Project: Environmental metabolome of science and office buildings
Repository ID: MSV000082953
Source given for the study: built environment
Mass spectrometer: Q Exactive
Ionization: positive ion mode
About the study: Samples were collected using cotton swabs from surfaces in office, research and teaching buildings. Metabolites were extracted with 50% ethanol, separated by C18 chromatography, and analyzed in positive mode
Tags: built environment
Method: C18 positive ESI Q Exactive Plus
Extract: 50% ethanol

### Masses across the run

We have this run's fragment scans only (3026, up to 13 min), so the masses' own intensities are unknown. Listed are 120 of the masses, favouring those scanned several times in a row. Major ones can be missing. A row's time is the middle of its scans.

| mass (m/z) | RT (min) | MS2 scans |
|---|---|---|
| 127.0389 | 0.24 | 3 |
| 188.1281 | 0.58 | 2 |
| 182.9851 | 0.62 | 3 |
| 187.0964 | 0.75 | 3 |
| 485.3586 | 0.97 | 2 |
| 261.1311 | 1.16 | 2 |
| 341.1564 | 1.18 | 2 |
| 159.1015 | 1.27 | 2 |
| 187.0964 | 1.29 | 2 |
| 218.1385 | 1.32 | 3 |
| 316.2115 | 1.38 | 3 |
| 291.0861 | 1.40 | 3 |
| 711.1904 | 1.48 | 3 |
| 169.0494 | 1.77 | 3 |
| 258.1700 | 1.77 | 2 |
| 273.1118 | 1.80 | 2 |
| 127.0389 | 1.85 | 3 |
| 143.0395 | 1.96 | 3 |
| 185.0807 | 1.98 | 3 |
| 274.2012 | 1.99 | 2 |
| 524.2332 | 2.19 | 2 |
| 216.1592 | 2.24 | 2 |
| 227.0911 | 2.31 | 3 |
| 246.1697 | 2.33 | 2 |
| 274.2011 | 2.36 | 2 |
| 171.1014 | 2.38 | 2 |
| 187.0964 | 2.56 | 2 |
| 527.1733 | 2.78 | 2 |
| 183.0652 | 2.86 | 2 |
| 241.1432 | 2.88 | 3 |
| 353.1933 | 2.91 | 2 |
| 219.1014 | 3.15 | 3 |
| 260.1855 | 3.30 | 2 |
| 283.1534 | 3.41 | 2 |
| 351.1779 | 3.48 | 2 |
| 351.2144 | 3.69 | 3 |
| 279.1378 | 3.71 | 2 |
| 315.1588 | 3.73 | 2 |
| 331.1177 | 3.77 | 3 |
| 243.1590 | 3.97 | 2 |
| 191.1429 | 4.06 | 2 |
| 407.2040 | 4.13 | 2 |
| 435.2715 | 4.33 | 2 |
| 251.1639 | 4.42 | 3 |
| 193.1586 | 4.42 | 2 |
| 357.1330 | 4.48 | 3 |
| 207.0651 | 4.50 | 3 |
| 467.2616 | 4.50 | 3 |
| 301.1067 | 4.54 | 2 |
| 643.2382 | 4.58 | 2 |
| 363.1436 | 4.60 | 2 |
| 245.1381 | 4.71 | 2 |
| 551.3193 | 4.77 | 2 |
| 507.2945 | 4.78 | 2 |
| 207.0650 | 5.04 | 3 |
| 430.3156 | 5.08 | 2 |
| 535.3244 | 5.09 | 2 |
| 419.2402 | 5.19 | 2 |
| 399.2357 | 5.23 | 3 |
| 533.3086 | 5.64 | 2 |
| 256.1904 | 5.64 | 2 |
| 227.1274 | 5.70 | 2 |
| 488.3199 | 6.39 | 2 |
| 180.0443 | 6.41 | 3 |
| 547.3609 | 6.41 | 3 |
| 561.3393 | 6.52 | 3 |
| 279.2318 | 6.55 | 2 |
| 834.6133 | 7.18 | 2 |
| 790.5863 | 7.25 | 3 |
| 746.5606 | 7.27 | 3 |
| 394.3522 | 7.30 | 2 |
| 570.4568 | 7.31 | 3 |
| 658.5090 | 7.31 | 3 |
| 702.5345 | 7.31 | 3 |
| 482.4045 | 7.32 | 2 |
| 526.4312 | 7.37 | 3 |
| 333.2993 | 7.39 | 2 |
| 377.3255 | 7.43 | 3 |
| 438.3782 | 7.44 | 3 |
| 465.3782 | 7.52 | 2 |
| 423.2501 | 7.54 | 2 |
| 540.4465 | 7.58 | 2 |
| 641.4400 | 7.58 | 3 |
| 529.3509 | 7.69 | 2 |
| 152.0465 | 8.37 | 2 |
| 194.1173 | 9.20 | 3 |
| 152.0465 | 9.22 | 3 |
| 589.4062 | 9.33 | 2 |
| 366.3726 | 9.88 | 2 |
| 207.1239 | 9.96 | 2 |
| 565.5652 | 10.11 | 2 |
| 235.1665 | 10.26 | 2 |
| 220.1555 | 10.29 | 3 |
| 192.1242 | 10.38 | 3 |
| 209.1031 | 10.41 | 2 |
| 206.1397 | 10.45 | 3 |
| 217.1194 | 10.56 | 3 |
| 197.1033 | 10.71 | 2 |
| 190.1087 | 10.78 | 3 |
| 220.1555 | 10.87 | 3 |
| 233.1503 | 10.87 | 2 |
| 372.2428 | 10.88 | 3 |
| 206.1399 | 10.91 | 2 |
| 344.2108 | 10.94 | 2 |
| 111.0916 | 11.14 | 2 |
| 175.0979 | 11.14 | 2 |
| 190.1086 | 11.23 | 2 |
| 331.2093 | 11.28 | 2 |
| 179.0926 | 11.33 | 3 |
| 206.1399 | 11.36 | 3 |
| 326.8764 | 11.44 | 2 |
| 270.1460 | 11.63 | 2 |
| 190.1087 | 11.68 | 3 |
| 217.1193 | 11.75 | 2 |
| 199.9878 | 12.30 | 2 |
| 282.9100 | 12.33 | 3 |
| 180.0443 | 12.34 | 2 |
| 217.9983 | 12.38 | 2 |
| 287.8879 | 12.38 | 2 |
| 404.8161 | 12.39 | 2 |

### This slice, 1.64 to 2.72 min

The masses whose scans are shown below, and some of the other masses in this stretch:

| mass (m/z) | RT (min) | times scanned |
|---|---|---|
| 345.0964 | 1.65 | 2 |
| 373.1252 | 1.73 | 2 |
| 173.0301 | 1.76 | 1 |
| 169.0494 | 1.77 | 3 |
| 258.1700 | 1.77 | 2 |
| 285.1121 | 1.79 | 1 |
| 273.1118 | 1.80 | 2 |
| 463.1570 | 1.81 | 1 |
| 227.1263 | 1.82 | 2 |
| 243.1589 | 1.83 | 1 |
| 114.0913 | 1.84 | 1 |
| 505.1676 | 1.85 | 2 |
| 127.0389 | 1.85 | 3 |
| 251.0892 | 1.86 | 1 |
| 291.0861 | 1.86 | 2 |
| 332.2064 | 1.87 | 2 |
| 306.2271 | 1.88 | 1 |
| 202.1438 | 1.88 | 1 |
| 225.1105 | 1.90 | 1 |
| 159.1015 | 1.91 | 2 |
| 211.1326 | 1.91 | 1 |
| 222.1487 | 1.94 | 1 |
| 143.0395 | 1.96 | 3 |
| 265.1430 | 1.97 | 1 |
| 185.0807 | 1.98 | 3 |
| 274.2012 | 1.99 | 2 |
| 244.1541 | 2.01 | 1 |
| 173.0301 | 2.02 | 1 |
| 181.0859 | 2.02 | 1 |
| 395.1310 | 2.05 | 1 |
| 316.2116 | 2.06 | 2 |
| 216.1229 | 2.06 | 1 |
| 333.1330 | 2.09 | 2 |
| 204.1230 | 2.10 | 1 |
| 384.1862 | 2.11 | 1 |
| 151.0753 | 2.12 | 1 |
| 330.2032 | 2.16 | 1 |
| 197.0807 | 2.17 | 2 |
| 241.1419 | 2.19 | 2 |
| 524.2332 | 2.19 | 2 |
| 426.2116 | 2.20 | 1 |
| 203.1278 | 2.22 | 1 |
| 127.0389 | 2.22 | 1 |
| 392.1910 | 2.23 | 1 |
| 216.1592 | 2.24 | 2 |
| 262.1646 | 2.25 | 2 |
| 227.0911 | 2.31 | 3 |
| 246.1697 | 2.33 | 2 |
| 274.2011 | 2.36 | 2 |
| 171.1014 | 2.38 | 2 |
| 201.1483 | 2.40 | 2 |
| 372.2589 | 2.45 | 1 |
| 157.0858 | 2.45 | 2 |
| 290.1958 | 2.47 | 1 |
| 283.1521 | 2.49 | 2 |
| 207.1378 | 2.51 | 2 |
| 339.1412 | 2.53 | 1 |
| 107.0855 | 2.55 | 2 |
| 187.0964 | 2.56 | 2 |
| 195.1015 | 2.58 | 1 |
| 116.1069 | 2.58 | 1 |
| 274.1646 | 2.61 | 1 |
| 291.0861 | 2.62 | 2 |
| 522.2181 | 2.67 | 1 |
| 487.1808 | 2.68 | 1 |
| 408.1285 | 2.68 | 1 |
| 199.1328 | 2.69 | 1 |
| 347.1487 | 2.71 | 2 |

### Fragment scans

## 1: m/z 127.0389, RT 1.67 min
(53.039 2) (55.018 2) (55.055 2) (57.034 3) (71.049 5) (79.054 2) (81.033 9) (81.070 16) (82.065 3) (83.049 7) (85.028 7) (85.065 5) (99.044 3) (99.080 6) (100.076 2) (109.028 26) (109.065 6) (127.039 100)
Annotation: The ion is C6H7O3+.
Annotated peaks: m/z 127.039 C6H7O3+ (precursor); m/z 109.028 C6H5O2+ loss of H2O; m/z 99.044 C5H7O2+ loss of CO; m/z 85.028 C4H5O2+ loss of C2H2O; m/z 83.049 C5H7O+ loss of CO2; m/z 81.033 C5H5O+ loss of CH2O2; m/z 71.049 C4H7O+ loss of C2O2; m/z 57.034 C3H5O+ loss of C3H2O2; m/z 55.055 C4H7+ loss of C2O3; m/z 55.018 C3H3O+ loss of C3H4O2; m/z 53.039 C4H5+ loss of C2H2O3

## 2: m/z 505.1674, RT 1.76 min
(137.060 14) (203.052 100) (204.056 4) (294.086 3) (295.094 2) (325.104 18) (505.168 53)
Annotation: Putatively Hovetrichoside A (C23H30O11, [M+Na]+): COc1cc(C(CO)C(OC2OC(CO)C(O)C(O)C2O)c2ccc(O)c(OC)c2)ccc1O No standard was run, so an isomer is possible.
Annotated peaks: m/z 505.168 C23H30NaO11+ (precursor); m/z 325.104 C17H18NaO5+; m/z 295.094 C16H16NaO4+; m/z 203.052 C6H12NaO6+; m/z 137.060 C8H9O2+

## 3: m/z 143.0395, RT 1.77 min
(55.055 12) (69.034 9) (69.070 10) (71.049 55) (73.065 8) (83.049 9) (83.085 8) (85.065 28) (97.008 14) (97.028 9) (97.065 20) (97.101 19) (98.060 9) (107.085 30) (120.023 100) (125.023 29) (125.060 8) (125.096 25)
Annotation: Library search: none. No formula scored well. By mass alone: 98.060 C5H8NO+, 97.065 C6H9O+, 83.049 C5H7O+, 71.049 C4H7O+, 69.070 C5H9+, 69.034 C4H5O+.

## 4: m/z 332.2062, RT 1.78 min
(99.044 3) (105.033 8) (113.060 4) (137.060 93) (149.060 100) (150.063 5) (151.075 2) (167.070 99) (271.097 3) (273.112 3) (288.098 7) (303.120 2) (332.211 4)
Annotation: Ion C16H30NO6+, likely [M+NH4]+ of C16H26O6; structure open. A better scan would help confirm this.
Annotated peaks: m/z 167.070 C9H11O3+; m/z 149.060 C9H9O2+; m/z 137.060 C8H9O2+; m/z 105.033 C7H5O+

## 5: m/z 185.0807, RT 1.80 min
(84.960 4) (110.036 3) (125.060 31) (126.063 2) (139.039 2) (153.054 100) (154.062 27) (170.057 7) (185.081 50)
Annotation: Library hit: 3,4,5-Trimethoxyphenol; C9H12O4; [M+H]+; COc1cc(O)cc(OC)c1OC. A positional isomer or stereoisomer could give the same spectrum.
Annotated peaks: m/z 185.081 C9H13O4+ (precursor); m/z 154.062 C8H10O3+•; m/z 153.054 C8H9O3+ loss of CH4O; m/z 139.039 C7H7O3+ loss of C2H6O; m/z 125.060 C7H9O2+ loss of C2H4O2

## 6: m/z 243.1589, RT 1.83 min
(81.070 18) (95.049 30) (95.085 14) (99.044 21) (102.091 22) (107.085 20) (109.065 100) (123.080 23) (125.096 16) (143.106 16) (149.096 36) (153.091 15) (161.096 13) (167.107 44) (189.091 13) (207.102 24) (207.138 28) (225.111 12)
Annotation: The ion is C13H23O4+.
Annotated peaks: m/z 207.138 C13H19O2+ loss of 2 H2O; m/z 167.107 C10H15O2+ loss of C3H8O2; m/z 161.096 C11H13O+; m/z 153.091 C9H13O2+ loss of C4H10O2; m/z 149.096 C10H13O+; m/z 143.106 C8H15O2+; m/z 125.096 C8H13O+; m/z 109.065 C7H9O+; m/z 107.085 C8H11+; m/z 99.044 C5H7O2+; m/z 95.085 C7H11+; m/z 95.049 C6H7O+; m/z 81.070 C6H9+

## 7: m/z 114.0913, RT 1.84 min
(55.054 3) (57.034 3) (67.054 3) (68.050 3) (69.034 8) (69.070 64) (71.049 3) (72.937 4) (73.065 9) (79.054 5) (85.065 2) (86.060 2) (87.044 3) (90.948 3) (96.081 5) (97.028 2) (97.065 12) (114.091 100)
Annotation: The ion is C6H12NO+.
Annotated peaks: m/z 114.091 C6H12NO+ (precursor); m/z 97.065 C6H9O+ loss of NH3; m/z 96.081 C6H10N+ loss of H2O; m/z 79.054 C6H7+ loss of H2O + NH3; m/z 73.065 C4H9O+ loss of C2H3N; m/z 71.049 C4H7O+ loss of C2H5N; m/z 69.070 C5H9+ loss of CH3NO; m/z 69.034 C4H5O+ loss of C2H7N; m/z 68.050 C4H6N+ loss of C2H6O; m/z 67.054 C5H7+ loss of CH5NO; m/z 57.034 C3H5O+ loss of C3H7N; m/z 55.054 C4H7+ loss of C2H5NO

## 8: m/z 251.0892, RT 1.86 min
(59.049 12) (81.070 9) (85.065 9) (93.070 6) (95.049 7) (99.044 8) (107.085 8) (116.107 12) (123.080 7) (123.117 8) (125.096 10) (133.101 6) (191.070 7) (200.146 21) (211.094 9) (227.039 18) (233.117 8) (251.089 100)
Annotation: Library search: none. No formula scored well. By mass alone: 125.096 C8H13O+, 123.117 C9H15+, 116.107 C6H14NO+, 107.085 C8H11+, 99.044 C5H7O2+, 95.049 C6H7O+, 93.070 C7H9+, 85.065 C5H9O+, 81.070 C6H9+, 59.049 C3H7O+.

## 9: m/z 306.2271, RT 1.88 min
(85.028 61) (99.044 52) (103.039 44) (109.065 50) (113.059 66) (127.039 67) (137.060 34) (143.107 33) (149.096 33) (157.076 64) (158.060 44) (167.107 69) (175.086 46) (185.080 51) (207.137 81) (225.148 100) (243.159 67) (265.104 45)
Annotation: Best ion formula, uncertain: C15H32NO5+. A better scan would help confirm this.
Annotated peaks: m/z 243.159 C13H23O4+; m/z 225.148 C13H21O3+; m/z 207.137 C13H19O2+; m/z 167.107 C10H15O2+; m/z 149.096 C10H13O+; m/z 143.107 C8H15O2+; m/z 137.060 C8H9O2+; m/z 127.039 C6H7O3+; m/z 113.059 C6H9O2+; m/z 109.065 C7H9O+; m/z 103.039 C4H7O3+; m/z 99.044 C5H7O2+; m/z 85.028 C4H5O2+

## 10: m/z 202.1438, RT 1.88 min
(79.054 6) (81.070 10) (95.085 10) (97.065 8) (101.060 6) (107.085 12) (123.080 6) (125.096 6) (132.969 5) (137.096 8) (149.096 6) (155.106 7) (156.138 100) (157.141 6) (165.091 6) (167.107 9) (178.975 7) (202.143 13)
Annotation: The ion is C10H20NO3+.
Annotated peaks: m/z 202.143 C10H20NO3+ (precursor); m/z 167.107 C10H15O2+ loss of H2O + NH3; m/z 156.138 C9H18NO+ loss of CH2O2; m/z 155.106 C9H15O2+ loss of CH5NO; m/z 149.096 C10H13O+ loss of 2 H2O + NH3; m/z 137.096 C9H13O+; m/z 125.096 C8H13O+ loss of C2H7NO2; m/z 107.085 C8H11+; m/z 101.060 C5H9O2+; m/z 97.065 C6H9O+; m/z 95.085 C7H11+; m/z 81.070 C6H9+; m/z 79.054 C6H7+

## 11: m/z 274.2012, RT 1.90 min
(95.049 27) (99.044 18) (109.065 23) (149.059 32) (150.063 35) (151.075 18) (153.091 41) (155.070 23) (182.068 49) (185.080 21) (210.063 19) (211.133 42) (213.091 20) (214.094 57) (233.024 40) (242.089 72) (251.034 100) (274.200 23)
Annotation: The ion is C14H28NO4+. A better scan would help confirm this. Much of the strong signal is not assigned to this ion.

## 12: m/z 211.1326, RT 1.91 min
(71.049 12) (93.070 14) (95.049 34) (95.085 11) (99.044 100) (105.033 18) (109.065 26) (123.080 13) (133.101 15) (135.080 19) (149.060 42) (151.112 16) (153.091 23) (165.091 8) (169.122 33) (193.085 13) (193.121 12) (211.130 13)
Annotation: The ion is C12H19O3+.
Annotated peaks: m/z 169.122 C10H17O2+ loss of C2H2O; m/z 165.091 C10H13O2+ loss of C2H6O; m/z 153.091 C9H13O2+ loss of C3H6O; m/z 151.112 C10H15O+ loss of C2H4O2; m/z 149.060 C9H9O2+; m/z 135.080 C9H11O+ loss of C3H8O2; m/z 133.101 C10H13+ loss of C2H6O3; m/z 109.065 C7H9O+; m/z 105.033 C7H5O+; m/z 99.044 C5H7O2+; m/z 95.085 C7H11+; m/z 95.049 C6H7O+; m/z 93.070 C7H9+; m/z 71.049 C4H7O+

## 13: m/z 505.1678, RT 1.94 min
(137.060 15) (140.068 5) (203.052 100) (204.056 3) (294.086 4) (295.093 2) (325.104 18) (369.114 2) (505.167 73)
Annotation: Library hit: Hovetrichoside A; C23H30O11; [M+Na]+; COc1cc(C(CO)C(OC2OC(CO)C(O)C(O)C2O)c2ccc(O)c(OC)c2)ccc1O. Stereochemistry is not determined.
Annotated peaks: m/z 505.167 C23H30NaO11+ (precursor); m/z 325.104 C17H18NaO5+; m/z 295.093 C16H16NaO4+; m/z 203.052 C6H12NaO6+; m/z 137.060 C8H9O2+

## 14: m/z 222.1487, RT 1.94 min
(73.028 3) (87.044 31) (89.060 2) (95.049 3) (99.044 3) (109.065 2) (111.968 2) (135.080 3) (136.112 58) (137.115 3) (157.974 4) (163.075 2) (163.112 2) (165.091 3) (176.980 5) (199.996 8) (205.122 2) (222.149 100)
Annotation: The ion is C13H20NO2+.
Annotated peaks: m/z 222.149 C13H20NO2+ (precursor); m/z 205.122 C13H17O2+ loss of NH3; m/z 165.091 C10H13O2+ loss of C3H7N; m/z 136.112 C9H14N+ loss of C4H6O2; m/z 135.080 C9H11O+ loss of C4H9NO; m/z 99.044 C5H7O2+; m/z 95.049 C6H7O+; m/z 87.044 C4H7O2+; m/z 73.028 C3H5O2+

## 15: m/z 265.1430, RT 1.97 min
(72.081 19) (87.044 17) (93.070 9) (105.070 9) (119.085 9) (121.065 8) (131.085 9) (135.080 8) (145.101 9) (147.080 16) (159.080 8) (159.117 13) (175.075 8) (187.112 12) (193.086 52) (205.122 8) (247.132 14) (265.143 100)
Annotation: The ion is C15H21O4+.
Annotated peaks: m/z 265.143 C15H21O4+ (precursor); m/z 247.132 C15H19O3+ loss of H2O; m/z 205.122 C13H17O2+ loss of C2H4O2; m/z 193.086 C11H13O3+ loss of C4H8O; m/z 187.112 C13H15O+ loss of C2H6O3; m/z 175.075 C11H11O2+ loss of C4H10O2; m/z 159.117 C12H15+; m/z 159.080 C11H11O+; m/z 147.080 C10H11O+; m/z 145.101 C11H13+; m/z 135.080 C9H11O+; m/z 131.085 C10H11+; m/z 121.065 C8H9O+; m/z 119.085 C9H11+; m/z 105.070 C8H9+; m/z 93.070 C7H9+; m/z 87.044 C4H7O2+

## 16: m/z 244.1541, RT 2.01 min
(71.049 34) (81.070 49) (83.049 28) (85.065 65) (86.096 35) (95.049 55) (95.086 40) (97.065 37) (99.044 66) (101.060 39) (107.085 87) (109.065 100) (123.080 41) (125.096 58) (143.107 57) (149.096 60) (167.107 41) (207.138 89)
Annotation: The ion is C12H22NO4+.
Annotated peaks: m/z 167.107 C10H15O2+ loss of C2H7NO2; m/z 149.096 C10H13O+; m/z 143.107 C8H15O2+; m/z 125.096 C8H13O+; m/z 109.065 C7H9O+; m/z 107.085 C8H11+; m/z 101.060 C5H9O2+; m/z 99.044 C5H7O2+; m/z 97.065 C6H9O+; m/z 95.086 C7H11+; m/z 95.049 C6H7O+; m/z 85.065 C5H9O+; m/z 83.049 C5H7O+; m/z 81.070 C6H9+; m/z 71.049 C4H7O+

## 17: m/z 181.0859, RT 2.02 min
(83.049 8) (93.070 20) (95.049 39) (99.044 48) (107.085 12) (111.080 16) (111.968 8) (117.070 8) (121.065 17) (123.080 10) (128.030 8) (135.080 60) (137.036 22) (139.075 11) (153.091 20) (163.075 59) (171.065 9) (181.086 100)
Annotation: The ion is C10H13O3+.
Annotated peaks: m/z 181.086 C10H13O3+ (precursor); m/z 163.075 C10H11O2+ loss of H2O; m/z 153.091 C9H13O2+ loss of CO; m/z 139.075 C8H11O2+ loss of C2H2O; m/z 135.080 C9H11O+ loss of CH2O2; m/z 121.065 C8H9O+ loss of C2H4O2; m/z 117.070 C9H9+ loss of CH2O2 + H2O; m/z 111.080 C7H11O+ loss of C3H2O2; m/z 107.085 C8H11+ loss of C2H2O3; m/z 99.044 C5H7O2+ loss of C5H6O; m/z 95.049 C6H7O+ loss of C4H6O2; m/z 93.070 C7H9+ loss of C3H4O3; m/z 83.049 C5H7O+ loss of C5H6O2

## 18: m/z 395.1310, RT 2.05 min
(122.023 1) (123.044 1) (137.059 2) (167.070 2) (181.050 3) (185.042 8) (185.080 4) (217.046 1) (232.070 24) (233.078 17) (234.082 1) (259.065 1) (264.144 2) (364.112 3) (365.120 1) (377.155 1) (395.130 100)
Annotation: [M+Na]+, C17H24O9, COc1cc(C=CCO)cc(OC)c1OC1OC(CO)C(O)C(O)C1O, Syringin [level 2] Stereochemistry is not determined.
Annotated peaks: m/z 395.130 C17H24NaO9+ (precursor); m/z 365.120 C16H22NaO8+ loss of CH2O; m/z 364.112 C16H21NaO8+•; m/z 233.078 C11H14NaO4+; m/z 232.070 C11H13NaO4+•; m/z 185.042 C6H10NaO5+

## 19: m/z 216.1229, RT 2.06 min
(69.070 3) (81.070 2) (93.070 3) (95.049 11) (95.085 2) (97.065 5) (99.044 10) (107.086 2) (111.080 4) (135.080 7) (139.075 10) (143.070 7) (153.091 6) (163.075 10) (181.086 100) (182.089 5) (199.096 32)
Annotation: The ion is C10H18NO4+.
Annotated peaks: m/z 199.096 C10H15O4+ loss of NH3; m/z 181.086 C10H13O3+ loss of H2O + NH3; m/z 163.075 C10H11O2+ loss of 2 H2O + NH3; m/z 153.091 C9H13O2+ loss of CH5NO2; m/z 143.070 C7H11O3+ loss of C3H7NO; m/z 139.075 C8H11O2+ loss of C2H7NO2; m/z 135.080 C9H11O+; m/z 111.080 C7H11O+; m/z 99.044 C5H7O2+; m/z 97.065 C6H9O+; m/z 95.049 C6H7O+

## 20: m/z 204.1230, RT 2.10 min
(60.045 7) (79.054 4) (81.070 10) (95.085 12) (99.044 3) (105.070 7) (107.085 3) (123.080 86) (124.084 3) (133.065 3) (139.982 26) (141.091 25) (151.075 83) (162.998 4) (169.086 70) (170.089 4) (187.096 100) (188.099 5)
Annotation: The ion is C9H18NO4+.
Annotated peaks: m/z 187.096 C9H15O4+ loss of NH3; m/z 169.086 C9H13O3+ loss of H2O + NH3; m/z 151.075 C9H11O2+ loss of 2 H2O + NH3; m/z 141.091 C8H13O2+ loss of CH5NO2; m/z 105.070 C8H9+; m/z 95.085 C7H11+; m/z 81.070 C6H9+

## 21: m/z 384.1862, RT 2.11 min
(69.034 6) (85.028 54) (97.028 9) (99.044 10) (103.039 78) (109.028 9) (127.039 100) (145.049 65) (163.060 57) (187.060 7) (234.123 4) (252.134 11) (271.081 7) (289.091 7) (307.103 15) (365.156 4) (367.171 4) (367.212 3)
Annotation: Ion C15H30NO10+, likely [M+NH4]+ of C15H26O10; structure open. Class: Saccharolipids.
Annotated peaks: m/z 307.103 C12H19O9+; m/z 289.091 C12H17O8+; m/z 271.081 C12H15O7+; m/z 187.060 C8H11O5+; m/z 163.060 C6H11O5+; m/z 145.049 C6H9O4+; m/z 127.039 C6H7O3+; m/z 109.028 C6H5O2+; m/z 103.039 C4H7O3+; m/z 99.044 C5H7O2+; m/z 97.028 C5H5O2+; m/z 85.028 C4H5O2+; m/z 69.034 C4H5O+
Chance of each structure for C15H26O10 [M+NH4]+: CC(C)OC1OC(COC(=O)CC(C)(O)CC(=O)O)C(O)C(O)C1O 0.22; CC(C)OC1OC(CO)C(OC(=O)CC(C)(O)CC(=O)O)C(O)C1O 0.13; something else 0.65

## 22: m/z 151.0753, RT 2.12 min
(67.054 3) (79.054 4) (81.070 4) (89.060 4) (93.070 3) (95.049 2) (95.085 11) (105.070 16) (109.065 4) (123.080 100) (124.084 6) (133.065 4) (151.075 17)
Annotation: The ion is C9H11O2+.
Annotated peaks: m/z 151.075 C9H11O2+ (precursor); m/z 133.065 C9H9O+ loss of H2O; m/z 105.070 C8H9+ loss of CH2O2; m/z 95.085 C7H11+ loss of C2O2; m/z 79.054 C6H7+ loss of C3H4O2

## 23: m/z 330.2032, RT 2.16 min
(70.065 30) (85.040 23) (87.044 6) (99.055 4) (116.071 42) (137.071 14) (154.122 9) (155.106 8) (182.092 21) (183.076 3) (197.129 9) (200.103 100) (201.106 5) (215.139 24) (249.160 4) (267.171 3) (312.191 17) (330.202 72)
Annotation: The ion is C15H28N3O5+.
Annotated peaks: m/z 330.202 C15H28N3O5+ (precursor); m/z 312.191 C15H26N3O4+ loss of H2O; m/z 249.160 C14H21N2O2+; m/z 215.139 C10H19N2O3+; m/z 200.103 C8H14N3O3+; m/z 197.129 C10H17N2O2+; m/z 182.092 C8H12N3O2+; m/z 155.106 C9H15O2+; m/z 154.122 C9H16NO+; m/z 137.071 C7H9N2O+; m/z 116.071 C5H10NO2+; m/z 99.055 C4H7N2O+; m/z 85.040 C3H5N2O+; m/z 70.065 C4H8N+

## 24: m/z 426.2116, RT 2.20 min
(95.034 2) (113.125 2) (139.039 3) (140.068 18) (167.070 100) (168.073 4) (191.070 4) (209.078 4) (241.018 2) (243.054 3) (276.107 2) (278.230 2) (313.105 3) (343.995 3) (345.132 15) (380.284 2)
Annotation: Ion C21H32NO8+, likely [M+NH4]+ of C21H28O8; structure open.
Annotated peaks: m/z 167.070 C9H11O3+
Chance of each structure for C21H28O8 [M+NH4]+: CCOC(c1cc(OC)c(O)c(OC)c1)C(CO)c1cc(OC)c(O)c(OC)c1 0.15; something else 0.85

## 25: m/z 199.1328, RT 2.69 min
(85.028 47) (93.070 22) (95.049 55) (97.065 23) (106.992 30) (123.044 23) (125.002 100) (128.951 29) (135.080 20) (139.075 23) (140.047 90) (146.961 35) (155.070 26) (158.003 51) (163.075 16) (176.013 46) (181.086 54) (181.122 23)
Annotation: Best ion formula, uncertain: C11H19O3+.

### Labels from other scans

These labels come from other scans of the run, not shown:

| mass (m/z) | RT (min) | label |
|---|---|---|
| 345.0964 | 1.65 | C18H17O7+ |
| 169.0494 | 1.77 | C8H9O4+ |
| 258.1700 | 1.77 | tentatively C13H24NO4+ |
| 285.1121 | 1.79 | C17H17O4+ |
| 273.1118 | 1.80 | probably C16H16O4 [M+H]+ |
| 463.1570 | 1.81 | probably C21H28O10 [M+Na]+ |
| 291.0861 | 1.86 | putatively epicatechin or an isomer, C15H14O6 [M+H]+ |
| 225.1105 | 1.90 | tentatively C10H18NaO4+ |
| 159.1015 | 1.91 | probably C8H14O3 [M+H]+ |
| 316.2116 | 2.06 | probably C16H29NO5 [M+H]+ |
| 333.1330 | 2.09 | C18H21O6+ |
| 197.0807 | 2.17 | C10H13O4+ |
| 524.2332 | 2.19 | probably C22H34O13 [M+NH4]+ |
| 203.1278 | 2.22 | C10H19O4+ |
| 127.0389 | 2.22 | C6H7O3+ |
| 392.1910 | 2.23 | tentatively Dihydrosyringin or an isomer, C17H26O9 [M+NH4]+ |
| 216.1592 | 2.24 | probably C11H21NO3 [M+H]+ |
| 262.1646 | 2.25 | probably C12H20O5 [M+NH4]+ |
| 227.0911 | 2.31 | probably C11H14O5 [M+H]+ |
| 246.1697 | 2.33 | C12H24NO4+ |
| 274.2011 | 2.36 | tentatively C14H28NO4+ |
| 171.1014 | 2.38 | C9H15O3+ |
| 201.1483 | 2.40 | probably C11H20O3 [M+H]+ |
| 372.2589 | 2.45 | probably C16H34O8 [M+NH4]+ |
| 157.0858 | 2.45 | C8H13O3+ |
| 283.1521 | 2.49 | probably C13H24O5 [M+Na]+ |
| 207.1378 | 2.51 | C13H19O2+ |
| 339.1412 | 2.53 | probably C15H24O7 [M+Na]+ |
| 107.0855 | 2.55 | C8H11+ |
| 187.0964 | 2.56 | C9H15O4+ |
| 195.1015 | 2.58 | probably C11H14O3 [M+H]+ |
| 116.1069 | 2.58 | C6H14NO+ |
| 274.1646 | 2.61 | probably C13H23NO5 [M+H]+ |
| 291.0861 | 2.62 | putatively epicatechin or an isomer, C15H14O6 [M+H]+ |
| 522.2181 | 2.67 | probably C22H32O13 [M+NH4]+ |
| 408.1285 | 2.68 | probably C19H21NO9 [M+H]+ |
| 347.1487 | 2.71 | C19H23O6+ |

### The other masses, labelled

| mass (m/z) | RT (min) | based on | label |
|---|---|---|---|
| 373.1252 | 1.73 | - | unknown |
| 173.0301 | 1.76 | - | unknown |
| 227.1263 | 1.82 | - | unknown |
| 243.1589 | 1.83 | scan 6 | C13H23O4+ |
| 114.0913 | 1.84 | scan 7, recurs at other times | C6H12NO+ (perhaps background, or a peak's tail) |
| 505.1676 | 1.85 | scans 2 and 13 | putatively Hovetrichoside A or an isomer, C23H30O11 [M+Na]+ |
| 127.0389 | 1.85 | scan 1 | C6H7O3+ |
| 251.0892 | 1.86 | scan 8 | unknown |
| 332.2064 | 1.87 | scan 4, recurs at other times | probably C16H26O6 [M+NH4]+ (perhaps background, or a peak's tail) |
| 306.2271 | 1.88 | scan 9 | tentatively C15H32NO5+ |
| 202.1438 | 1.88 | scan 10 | C10H20NO3+ |
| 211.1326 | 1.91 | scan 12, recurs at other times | C12H19O3+ (perhaps background, or a peak's tail) |
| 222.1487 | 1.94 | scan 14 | C13H20NO2+ |
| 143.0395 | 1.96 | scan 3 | unknown |
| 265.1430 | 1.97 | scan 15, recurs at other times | C15H21O4+ (perhaps background, or a peak's tail) |
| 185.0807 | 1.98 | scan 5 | putatively 3,4,5-Trimethoxyphenol, C9H12O4 [M+H]+ |
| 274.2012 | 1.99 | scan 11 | probably C14H28NO4+ (the spectrum may be mixed) |
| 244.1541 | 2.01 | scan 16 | C12H22NO4+ |
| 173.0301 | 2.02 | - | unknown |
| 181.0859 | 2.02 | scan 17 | C10H13O3+ |
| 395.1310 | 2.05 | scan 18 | putatively Syringin or an isomer, C17H24O9 [M+Na]+ |
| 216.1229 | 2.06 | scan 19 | C10H18NO4+ |
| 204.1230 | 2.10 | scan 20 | C9H18NO4+ |
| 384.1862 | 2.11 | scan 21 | probably C15H26O10 [M+NH4]+ |
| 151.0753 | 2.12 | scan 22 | C9H11O2+ |
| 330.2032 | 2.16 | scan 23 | C15H28N3O5+ |
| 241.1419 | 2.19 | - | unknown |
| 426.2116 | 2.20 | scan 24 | probably C21H28O8 [M+NH4]+ |
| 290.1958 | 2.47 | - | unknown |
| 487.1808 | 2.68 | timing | probably [M+H-H2O]+ of the molecule that gives 522.2181 (C22H32O13) |
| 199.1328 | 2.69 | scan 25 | tentatively C11H19O3+ |

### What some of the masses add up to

- At 2.67 min, 2 masses probably come from one molecule, C22H32O13: 522.2181 [M+NH4]+ and 487.1808 [M+H-H2O]+.